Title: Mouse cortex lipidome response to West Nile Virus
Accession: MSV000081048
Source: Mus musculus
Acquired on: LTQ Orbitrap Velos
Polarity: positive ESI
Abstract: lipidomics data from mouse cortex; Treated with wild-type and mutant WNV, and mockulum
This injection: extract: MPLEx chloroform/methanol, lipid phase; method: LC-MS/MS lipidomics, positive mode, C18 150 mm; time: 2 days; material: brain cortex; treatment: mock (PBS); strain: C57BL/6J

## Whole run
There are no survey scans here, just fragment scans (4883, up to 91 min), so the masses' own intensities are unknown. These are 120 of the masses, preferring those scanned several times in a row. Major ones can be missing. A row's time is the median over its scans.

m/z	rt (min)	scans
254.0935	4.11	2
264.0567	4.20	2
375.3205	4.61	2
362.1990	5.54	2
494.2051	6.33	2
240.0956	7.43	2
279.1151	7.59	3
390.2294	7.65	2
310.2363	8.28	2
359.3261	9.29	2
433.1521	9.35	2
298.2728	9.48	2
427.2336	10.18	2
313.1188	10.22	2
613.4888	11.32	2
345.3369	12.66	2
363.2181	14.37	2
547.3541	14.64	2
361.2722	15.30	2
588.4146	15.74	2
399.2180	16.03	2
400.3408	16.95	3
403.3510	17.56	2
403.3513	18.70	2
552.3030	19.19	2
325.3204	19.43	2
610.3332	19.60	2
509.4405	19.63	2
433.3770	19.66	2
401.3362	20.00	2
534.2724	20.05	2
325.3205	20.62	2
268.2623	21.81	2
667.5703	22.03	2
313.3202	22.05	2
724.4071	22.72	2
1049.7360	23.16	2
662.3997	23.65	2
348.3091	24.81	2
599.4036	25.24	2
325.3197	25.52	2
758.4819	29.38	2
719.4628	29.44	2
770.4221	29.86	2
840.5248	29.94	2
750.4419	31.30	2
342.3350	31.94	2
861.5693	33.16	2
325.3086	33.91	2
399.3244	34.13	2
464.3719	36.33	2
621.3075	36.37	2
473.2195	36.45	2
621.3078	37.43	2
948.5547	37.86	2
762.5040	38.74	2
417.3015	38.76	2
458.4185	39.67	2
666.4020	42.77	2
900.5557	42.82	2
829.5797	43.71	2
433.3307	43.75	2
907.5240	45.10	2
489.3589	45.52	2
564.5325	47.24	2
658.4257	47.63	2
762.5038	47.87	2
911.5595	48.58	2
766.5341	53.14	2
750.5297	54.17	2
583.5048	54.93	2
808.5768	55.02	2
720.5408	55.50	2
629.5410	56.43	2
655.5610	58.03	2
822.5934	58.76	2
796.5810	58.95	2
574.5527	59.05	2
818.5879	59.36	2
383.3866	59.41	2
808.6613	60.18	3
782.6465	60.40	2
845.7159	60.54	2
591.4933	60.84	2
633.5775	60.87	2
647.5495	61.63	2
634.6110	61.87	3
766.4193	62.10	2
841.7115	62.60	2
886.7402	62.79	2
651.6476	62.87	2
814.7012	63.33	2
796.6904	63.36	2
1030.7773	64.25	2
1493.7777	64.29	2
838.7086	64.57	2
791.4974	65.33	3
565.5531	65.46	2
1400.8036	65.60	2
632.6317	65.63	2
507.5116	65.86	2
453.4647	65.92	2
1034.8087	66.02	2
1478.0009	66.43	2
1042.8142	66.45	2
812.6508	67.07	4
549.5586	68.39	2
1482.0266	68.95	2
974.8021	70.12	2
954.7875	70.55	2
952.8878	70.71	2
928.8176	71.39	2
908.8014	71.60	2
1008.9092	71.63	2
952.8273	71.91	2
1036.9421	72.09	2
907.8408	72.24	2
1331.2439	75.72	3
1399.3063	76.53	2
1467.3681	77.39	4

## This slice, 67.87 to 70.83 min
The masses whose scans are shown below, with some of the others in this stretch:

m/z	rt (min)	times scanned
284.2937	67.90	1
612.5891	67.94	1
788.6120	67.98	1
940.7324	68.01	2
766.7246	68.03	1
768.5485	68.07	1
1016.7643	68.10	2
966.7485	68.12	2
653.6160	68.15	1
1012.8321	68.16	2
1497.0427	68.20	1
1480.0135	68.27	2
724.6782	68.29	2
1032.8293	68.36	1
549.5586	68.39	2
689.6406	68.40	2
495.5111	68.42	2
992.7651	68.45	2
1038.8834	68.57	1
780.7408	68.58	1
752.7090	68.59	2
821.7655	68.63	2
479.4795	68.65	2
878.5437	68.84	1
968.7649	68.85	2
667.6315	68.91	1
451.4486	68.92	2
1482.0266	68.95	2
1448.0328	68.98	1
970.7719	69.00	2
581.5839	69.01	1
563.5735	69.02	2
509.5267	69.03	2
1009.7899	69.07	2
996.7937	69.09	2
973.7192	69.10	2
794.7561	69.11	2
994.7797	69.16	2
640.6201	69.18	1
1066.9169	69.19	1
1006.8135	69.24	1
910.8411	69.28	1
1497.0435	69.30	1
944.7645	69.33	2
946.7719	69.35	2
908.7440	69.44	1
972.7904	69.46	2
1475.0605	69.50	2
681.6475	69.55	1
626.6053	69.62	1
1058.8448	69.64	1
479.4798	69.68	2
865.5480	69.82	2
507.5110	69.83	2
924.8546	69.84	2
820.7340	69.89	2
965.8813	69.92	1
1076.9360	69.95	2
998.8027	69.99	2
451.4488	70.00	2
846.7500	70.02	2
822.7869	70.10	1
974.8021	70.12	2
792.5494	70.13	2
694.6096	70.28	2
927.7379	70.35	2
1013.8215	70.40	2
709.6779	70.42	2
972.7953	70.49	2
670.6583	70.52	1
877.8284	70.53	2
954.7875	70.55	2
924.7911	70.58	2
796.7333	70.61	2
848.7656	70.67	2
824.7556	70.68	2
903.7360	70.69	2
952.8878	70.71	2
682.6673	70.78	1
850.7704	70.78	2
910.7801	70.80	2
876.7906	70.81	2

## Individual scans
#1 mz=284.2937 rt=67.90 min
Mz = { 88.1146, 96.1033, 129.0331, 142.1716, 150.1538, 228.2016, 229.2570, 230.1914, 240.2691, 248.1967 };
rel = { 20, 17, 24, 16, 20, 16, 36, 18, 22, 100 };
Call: Best ion formula, uncertain: C18H38NO+.

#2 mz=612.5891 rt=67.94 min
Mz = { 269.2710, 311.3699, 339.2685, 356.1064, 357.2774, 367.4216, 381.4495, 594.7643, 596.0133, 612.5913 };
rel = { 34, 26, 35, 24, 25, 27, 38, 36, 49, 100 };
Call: Best ion formula, uncertain: C38H78NO4+. Some main peaks are unassigned, so the spectrum may be mixed.

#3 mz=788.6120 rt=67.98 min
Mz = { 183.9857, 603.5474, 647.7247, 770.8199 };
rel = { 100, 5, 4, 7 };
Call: Best ion formula, uncertain: C44H87NO8P+. Some main peaks are unassigned, so the spectrum may be mixed.

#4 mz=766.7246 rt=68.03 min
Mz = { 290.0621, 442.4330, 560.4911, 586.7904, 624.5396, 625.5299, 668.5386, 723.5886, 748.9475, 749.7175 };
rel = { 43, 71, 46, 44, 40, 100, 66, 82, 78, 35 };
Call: Best ion formula, uncertain: C48H96NO5+.

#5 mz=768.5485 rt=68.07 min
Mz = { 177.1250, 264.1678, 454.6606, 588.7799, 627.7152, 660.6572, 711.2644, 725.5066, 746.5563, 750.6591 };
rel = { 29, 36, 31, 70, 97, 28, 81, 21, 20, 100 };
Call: Best ion formula, uncertain: C43H79NO8P+. A better scan would help confirm this.

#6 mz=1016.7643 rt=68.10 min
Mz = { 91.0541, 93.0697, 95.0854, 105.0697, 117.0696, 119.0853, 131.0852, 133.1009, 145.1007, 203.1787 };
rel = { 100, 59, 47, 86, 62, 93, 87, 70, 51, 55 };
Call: Likely formula C67H98O6 ([M+NH4]+, ion C67H102NO6+). (p = 0.98).
Annotated peaks:
  91.0541 = C7H7+
  93.0697 = C7H9+
  95.0854 = C7H11+
  105.0697 = C8H9+
  117.0696 = C9H9+
  119.0853 = C9H11+
  131.0852 = C10H11+
  133.1009 = C10H13+
  145.1007 = C11H13+
  203.1787 = C15H23+

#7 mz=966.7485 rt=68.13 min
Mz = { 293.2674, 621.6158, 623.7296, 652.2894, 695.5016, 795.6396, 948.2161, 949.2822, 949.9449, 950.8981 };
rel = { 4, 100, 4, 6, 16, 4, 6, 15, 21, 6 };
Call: Best ion formula, uncertain: C63H100NO6+.
Annotated peaks:
  621.6158 = C41H81O3+
  695.5016 = C47H67O4+

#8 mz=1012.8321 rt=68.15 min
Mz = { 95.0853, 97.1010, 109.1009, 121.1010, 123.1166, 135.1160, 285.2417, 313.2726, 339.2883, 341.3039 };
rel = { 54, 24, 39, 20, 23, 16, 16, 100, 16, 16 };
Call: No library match. No confident formula. Low-mass fragments fit 135.1160 C10H15+, 123.1166 C9H15+, 121.1010 C9H13+, 109.1009 C8H13+, 97.1010 C7H13+, 95.0853 C7H11+.

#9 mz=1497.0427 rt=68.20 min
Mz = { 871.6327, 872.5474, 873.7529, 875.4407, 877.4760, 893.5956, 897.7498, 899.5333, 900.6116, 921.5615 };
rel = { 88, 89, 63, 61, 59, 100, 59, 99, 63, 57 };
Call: Best ion formula, uncertain: C81H153NNaO17P2+. This ion alone may not settle the call. Some main peaks are unassigned, so the spectrum may be mixed.

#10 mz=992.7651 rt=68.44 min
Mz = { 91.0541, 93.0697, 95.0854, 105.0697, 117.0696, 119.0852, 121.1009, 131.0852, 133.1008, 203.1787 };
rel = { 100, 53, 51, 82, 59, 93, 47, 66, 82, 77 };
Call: [M+NH4]+ of TG 62:14, C65H98O6 (rule-based lipid annotation). Only the total of carbons and double bonds is known.
Annotated peaks:
  91.0541 = C7H7+
  93.0697 = C7H9+
  95.0854 = C7H11+
  105.0697 = C8H9+
  117.0696 = C9H9+
  119.0852 = C9H11+
  121.1009 = C9H13+
  131.0852 = C10H11+
  133.1008 = C10H13+
  203.1787 = C15H23+

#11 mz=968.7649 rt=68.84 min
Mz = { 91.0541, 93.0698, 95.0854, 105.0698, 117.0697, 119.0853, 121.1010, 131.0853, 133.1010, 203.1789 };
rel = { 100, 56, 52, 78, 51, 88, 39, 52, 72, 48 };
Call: Likely formula C63H98O6 ([M+NH4]+, ion C63H102NO6+). (p = 0.97).
Annotated peaks:
  91.0541 = C7H7+
  93.0698 = C7H9+
  95.0854 = C7H11+
  105.0698 = C8H9+
  117.0697 = C9H9+
  119.0853 = C9H11+
  121.1010 = C9H13+
  131.0853 = C10H11+
  133.1010 = C10H13+
  203.1789 = C15H23+

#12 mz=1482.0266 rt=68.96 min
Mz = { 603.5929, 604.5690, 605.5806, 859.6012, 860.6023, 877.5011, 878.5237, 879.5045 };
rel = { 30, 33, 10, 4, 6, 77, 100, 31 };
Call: Best ion formula, uncertain: C81H150NaO17P2+. What was isolated is the M+2 isotope of that ion.

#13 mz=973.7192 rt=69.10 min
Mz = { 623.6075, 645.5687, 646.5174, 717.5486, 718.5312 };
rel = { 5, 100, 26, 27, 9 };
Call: Best ion formula, uncertain: C63H98NaO6+. A better scan would help confirm this.

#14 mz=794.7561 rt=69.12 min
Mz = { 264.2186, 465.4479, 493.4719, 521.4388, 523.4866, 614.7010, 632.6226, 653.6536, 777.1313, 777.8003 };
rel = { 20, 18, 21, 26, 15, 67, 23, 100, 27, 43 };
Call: Best ion formula, uncertain: C50H100NO5+.

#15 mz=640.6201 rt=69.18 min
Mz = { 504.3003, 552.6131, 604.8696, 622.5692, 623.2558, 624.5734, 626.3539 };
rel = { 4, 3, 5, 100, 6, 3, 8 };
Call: Best ion formula, uncertain: C40H82NO4+. A better scan would help confirm this. Some main peaks are unassigned, so the spectrum may be mixed.

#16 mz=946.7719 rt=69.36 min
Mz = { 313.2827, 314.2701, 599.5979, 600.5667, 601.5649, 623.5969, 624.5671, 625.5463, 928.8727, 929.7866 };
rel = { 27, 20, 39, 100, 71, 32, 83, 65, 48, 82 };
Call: Best ion formula, uncertain: C61H102NO6+. What was isolated is the M+2 isotope of that ion. (p = 0.81)

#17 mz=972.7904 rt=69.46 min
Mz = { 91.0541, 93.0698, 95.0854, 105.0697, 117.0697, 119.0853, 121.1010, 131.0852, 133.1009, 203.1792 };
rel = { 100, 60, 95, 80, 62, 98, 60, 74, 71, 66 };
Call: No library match. No confident formula. Low-mass fragments fit 133.1009 C10H13+, 131.0852 C10H11+, 121.1010 C9H13+, 119.0853 C9H11+, 117.0697 C9H9+, 105.0697 C8H9+, 95.0854 C7H11+, 93.0698 C7H9+, 91.0541 C7H7+. Possible markers: 91.0541 (benzyl or tropylium).

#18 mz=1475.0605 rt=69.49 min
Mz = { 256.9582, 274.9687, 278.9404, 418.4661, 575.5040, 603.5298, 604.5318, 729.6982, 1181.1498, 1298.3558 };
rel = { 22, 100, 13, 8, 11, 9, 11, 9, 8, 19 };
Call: Best ion formula, uncertain: C81H154NO17P2+. (p = 0.74).
Annotated peaks:
  1181.1498 = C78H150NO5+

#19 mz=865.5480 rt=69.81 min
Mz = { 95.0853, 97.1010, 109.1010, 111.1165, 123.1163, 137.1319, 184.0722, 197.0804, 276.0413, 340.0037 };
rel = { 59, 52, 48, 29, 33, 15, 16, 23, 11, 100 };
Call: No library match. No confident formula. Low-mass fragments fit 137.1319 C10H17+, 123.1163 C9H15+, 111.1165 C8H15+, 109.1010 C8H13+, 97.1010 C7H13+, 95.0853 C7H11+.

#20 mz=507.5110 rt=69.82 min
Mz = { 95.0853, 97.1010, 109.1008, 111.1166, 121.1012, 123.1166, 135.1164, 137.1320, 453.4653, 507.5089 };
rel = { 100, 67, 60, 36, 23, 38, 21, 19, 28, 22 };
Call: Best ion formula, uncertain: C34H67O2+. (p = 0.78).
Annotated peaks:
  95.0853 = C7H11+
  97.1010 = C7H13+
  109.1008 = C8H13+
  111.1166 = C8H15+
  121.1012 = C9H13+
  123.1166 = C9H15+
  135.1164 = C10H15+
  137.1320 = C10H17+
  453.4653 = C30H61O2+ loss of C4H6
  507.5089 = C34H67O2+ (precursor)

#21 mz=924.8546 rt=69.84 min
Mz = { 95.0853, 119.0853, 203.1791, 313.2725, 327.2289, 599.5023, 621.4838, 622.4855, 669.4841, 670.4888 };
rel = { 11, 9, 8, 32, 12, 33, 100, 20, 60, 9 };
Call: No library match. No confident formula. Low-mass fragments fit 119.0853 C9H11+, 95.0853 C7H11+.

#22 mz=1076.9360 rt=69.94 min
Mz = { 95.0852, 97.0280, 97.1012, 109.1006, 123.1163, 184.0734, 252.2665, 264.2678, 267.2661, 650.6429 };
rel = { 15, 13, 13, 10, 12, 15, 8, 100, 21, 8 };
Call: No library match. No confident formula. Low-mass fragments fit 123.1163 C9H15+, 109.1006 C8H13+, 97.1012 C7H13+, 95.0852 C7H11+.

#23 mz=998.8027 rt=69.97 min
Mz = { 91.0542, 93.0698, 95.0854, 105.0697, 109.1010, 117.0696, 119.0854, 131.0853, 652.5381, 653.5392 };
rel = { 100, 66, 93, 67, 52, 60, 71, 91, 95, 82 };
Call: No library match. No confident formula. Low-mass fragments fit 131.0853 C10H11+, 119.0854 C9H11+, 117.0696 C9H9+, 109.1010 C8H13+, 105.0697 C8H9+, 95.0854 C7H11+, 93.0698 C7H9+, 91.0542 C7H7+. Possible markers: 91.0542 (benzyl or tropylium).

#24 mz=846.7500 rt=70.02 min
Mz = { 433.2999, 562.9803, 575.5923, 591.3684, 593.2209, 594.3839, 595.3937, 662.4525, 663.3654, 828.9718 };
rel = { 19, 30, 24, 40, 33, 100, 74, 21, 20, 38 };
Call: Best ion formula, uncertain: C53H100NO6+.

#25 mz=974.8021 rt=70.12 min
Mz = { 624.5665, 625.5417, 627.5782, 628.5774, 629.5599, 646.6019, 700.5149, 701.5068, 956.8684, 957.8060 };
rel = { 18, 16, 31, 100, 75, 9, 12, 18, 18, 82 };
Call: Best ion formula, uncertain: C63H106NO6+. What was isolated is the M+2 isotope of that ion. (p = 0.64)

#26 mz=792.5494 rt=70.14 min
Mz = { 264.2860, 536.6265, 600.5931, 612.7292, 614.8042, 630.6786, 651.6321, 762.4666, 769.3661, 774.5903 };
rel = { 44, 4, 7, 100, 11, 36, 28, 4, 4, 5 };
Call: The ion is C45H79NO8P+. A better scan would help confirm this. Some main peaks are unassigned, so the spectrum may be mixed.

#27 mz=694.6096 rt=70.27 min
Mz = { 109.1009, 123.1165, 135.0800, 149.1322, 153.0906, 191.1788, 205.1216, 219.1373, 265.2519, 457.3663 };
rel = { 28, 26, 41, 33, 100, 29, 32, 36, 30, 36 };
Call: Likely formula C46H76O3 ([M+NH4]+, ion C46H80NO3+). (p = 0.93).
Annotated peaks:
  109.1009 = C8H13+
  123.1165 = C9H15+
  135.0800 = C9H11O+
  149.1322 = C11H17+
  153.0906 = C9H13O2+
  191.1788 = C14H23+
  205.1216 = C13H17O2+
  219.1373 = C14H19O2+
  265.2519 = C18H33O+
  457.3663 = C30H49O3+
Possible structures for C46H76O3 [M+NH4]+ (probability):
  11% CCCCCCCCCCCCCCCCCC(=O)Oc1cc2c(c(C)c1C)OC(C)(CCC=C(C)CCC=C(C)CCC=C(C)C)CC2 (in silico)
  89% none of these

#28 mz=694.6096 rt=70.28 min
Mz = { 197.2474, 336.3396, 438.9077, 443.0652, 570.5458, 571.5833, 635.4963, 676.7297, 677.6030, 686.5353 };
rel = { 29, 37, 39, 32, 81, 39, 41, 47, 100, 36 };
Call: The ion is C46H80NO3+. A better scan would help confirm this.

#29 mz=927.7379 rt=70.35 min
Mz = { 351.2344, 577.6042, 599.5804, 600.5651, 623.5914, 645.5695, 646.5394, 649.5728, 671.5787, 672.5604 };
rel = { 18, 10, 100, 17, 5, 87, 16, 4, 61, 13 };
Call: The ion is C59H100NaO6+. A better scan would help confirm this.

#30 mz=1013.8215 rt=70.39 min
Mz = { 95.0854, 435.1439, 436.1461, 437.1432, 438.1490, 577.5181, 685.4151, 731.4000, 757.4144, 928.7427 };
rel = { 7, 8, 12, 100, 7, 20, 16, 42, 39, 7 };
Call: Best ion formula, uncertain: C65H109N2O6+. This ion alone may not settle the call.

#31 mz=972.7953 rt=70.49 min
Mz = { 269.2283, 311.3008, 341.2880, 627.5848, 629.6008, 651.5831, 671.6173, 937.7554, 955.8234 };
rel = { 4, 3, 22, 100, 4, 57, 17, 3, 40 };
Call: Best ion formula, uncertain: C63H106NO6+. A better scan would help confirm this. (p = 0.70).
Annotated peaks:
  627.5848 = C46H75+
  629.6008 = C46H77+
  651.5831 = C48H75+
  671.6173 = C41H83O6+

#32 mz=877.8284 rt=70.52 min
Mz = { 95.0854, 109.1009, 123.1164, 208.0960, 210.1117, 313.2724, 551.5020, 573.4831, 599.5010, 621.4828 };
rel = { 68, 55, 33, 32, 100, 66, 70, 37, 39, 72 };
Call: Best ion formula, uncertain: C55H109N2O5+. This ion alone may not settle the call. (p = 0.81).
Annotated peaks:
  95.0854 = C7H11+
  109.1009 = C8H13+
  123.1164 = C9H15+
  208.0960 = C11H14NO3+
  210.1117 = C11H16NO3+
  313.2724 = C19H37O3+
  551.5020 = C35H67O4+

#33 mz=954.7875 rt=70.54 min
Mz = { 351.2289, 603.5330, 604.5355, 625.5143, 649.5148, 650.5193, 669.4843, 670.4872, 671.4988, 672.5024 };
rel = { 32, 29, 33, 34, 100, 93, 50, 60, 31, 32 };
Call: The ion is C63H104NO5+. This ion alone may not settle the call.

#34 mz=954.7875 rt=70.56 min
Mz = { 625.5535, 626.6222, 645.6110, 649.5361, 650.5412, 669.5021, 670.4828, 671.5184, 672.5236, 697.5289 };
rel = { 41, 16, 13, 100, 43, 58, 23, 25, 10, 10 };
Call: Best ion formula, uncertain: C63H104NO5+. This ion alone may not settle the call. (p = 0.64).
Annotated peaks:
  625.5535 = C42H73O3+
  626.6222 = C43H80NO+
  649.5361 = C47H69O+
  670.4828 = C44H64NO4+

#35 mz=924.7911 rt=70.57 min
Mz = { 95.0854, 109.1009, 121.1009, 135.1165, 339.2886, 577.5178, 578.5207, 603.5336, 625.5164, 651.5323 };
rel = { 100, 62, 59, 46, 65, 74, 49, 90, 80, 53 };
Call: The ion is C59H106NO6+. (p = 1.00).
Annotated peaks:
  95.0854 = C7H11+
  109.1009 = C8H13+
  121.1009 = C9H13+
  135.1165 = C10H15+
  339.2886 = C21H39O3+
  577.5178 = C37H69O4+
  603.5336 = C39H71O4+
  625.5164 = C41H69O4+
  651.5323 = C43H71O4+

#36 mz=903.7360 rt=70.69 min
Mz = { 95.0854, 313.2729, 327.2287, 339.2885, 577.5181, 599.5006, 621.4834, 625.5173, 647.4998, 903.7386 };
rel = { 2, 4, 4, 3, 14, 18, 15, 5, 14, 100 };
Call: Likely formula C57H100O6 ([M+Na]+, ion C57H100NaO6+). (p = 0.94).
Annotated peaks:
  95.0854 = C7H11+
  313.2729 = C19H37O3+
  327.2287 = C20H32NaO2+
  339.2885 = C21H39O3+
  647.4998 = C41H68NaO4+
  903.7386 = C57H100NaO6+ (precursor)

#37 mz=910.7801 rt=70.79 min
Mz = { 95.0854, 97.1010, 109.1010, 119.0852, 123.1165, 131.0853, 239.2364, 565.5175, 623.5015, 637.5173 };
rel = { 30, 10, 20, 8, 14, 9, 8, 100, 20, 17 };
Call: Level 3: TG 55:6 | C58H100O6 | [M+NH4]+.
Annotated peaks:
  95.0854 = C7H11+
  97.1010 = C7H13+
  109.1010 = C8H13+
  119.0852 = C9H11+
  123.1165 = C9H15+
  131.0853 = C10H11+
  239.2364 = C16H31O+
  565.5175 = C36H69O4+
  623.5015 = C41H67O4+
  637.5173 = C42H69O4+

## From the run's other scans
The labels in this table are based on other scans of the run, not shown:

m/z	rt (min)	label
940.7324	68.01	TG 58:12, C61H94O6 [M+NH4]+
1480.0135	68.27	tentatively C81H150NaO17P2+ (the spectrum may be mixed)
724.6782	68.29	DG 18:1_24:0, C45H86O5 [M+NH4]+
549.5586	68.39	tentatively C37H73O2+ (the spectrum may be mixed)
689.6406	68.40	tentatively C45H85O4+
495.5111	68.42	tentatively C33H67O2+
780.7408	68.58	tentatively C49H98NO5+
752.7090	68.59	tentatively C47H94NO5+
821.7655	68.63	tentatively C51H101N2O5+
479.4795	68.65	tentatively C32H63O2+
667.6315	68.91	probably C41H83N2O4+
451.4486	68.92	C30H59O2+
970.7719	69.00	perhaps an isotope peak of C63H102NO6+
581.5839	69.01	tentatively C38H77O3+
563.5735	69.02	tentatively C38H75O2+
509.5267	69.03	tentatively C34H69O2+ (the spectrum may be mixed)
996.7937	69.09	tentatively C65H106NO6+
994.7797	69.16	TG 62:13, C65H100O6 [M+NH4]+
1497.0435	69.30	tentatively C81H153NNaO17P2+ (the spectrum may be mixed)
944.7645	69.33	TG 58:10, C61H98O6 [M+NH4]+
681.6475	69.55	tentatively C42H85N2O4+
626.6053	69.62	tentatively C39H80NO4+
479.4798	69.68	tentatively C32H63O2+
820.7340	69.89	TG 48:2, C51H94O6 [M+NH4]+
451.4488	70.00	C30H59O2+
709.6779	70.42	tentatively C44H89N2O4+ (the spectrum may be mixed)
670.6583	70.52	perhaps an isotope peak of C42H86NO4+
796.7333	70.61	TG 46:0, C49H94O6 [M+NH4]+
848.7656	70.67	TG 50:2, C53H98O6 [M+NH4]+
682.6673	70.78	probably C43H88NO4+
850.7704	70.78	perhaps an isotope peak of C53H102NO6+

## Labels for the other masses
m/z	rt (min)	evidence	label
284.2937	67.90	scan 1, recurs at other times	tentatively C18H38NO+ (perhaps background, or a peak's tail)
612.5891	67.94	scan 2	tentatively C38H78NO4+ (the spectrum may be mixed)
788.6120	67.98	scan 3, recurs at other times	tentatively C44H87NO8P+ (the spectrum may be mixed) (perhaps background, or a peak's tail)
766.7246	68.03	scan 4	tentatively C48H96NO5+
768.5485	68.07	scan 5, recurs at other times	tentatively C43H79NO8P+ (perhaps background, or a peak's tail)
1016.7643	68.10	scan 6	probably C67H98O6 [M+NH4]+
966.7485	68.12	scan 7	tentatively C63H100NO6+
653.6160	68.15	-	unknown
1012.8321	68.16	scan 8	unknown
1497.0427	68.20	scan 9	tentatively C81H153NNaO17P2+ (the spectrum may be mixed)
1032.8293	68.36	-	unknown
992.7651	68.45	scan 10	TG 62:14, C65H98O6 [M+NH4]+
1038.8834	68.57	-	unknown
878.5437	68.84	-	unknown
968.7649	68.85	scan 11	probably C63H98O6 [M+NH4]+
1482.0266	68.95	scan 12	perhaps an isotope peak of C81H150NaO17P2+
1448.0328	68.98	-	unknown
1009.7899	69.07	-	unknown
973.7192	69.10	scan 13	tentatively C63H98NaO6+
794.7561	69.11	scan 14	tentatively C50H100NO5+
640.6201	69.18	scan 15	tentatively C40H82NO4+ (the spectrum may be mixed)
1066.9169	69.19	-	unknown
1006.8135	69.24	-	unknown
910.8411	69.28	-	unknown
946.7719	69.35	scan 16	perhaps an isotope peak of C61H102NO6+
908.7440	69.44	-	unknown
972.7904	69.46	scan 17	unknown
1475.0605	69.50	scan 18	tentatively C81H154NO17P2+
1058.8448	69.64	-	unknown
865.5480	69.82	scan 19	unknown
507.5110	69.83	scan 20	tentatively C34H67O2+
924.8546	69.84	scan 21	unknown
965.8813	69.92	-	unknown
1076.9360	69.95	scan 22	unknown
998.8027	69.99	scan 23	unknown
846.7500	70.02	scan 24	tentatively C53H100NO6+
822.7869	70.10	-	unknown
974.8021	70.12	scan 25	perhaps an isotope peak of C63H106NO6+
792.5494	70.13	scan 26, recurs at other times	probably C45H79NO8P+ (the spectrum may be mixed) (perhaps background, or a peak's tail)
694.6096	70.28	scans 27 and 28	probably C46H76O3 [M+NH4]+
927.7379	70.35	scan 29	probably C59H100NaO6+
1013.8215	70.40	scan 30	tentatively C65H109N2O6+
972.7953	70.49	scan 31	tentatively C63H106NO6+
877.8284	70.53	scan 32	tentatively C55H109N2O5+
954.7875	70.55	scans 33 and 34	probably C63H104NO5+
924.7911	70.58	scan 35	C59H106NO6+
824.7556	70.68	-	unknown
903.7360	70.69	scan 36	probably C57H100O6 [M+Na]+
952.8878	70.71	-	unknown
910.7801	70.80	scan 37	TG 55:6, C58H100O6 [M+NH4]+
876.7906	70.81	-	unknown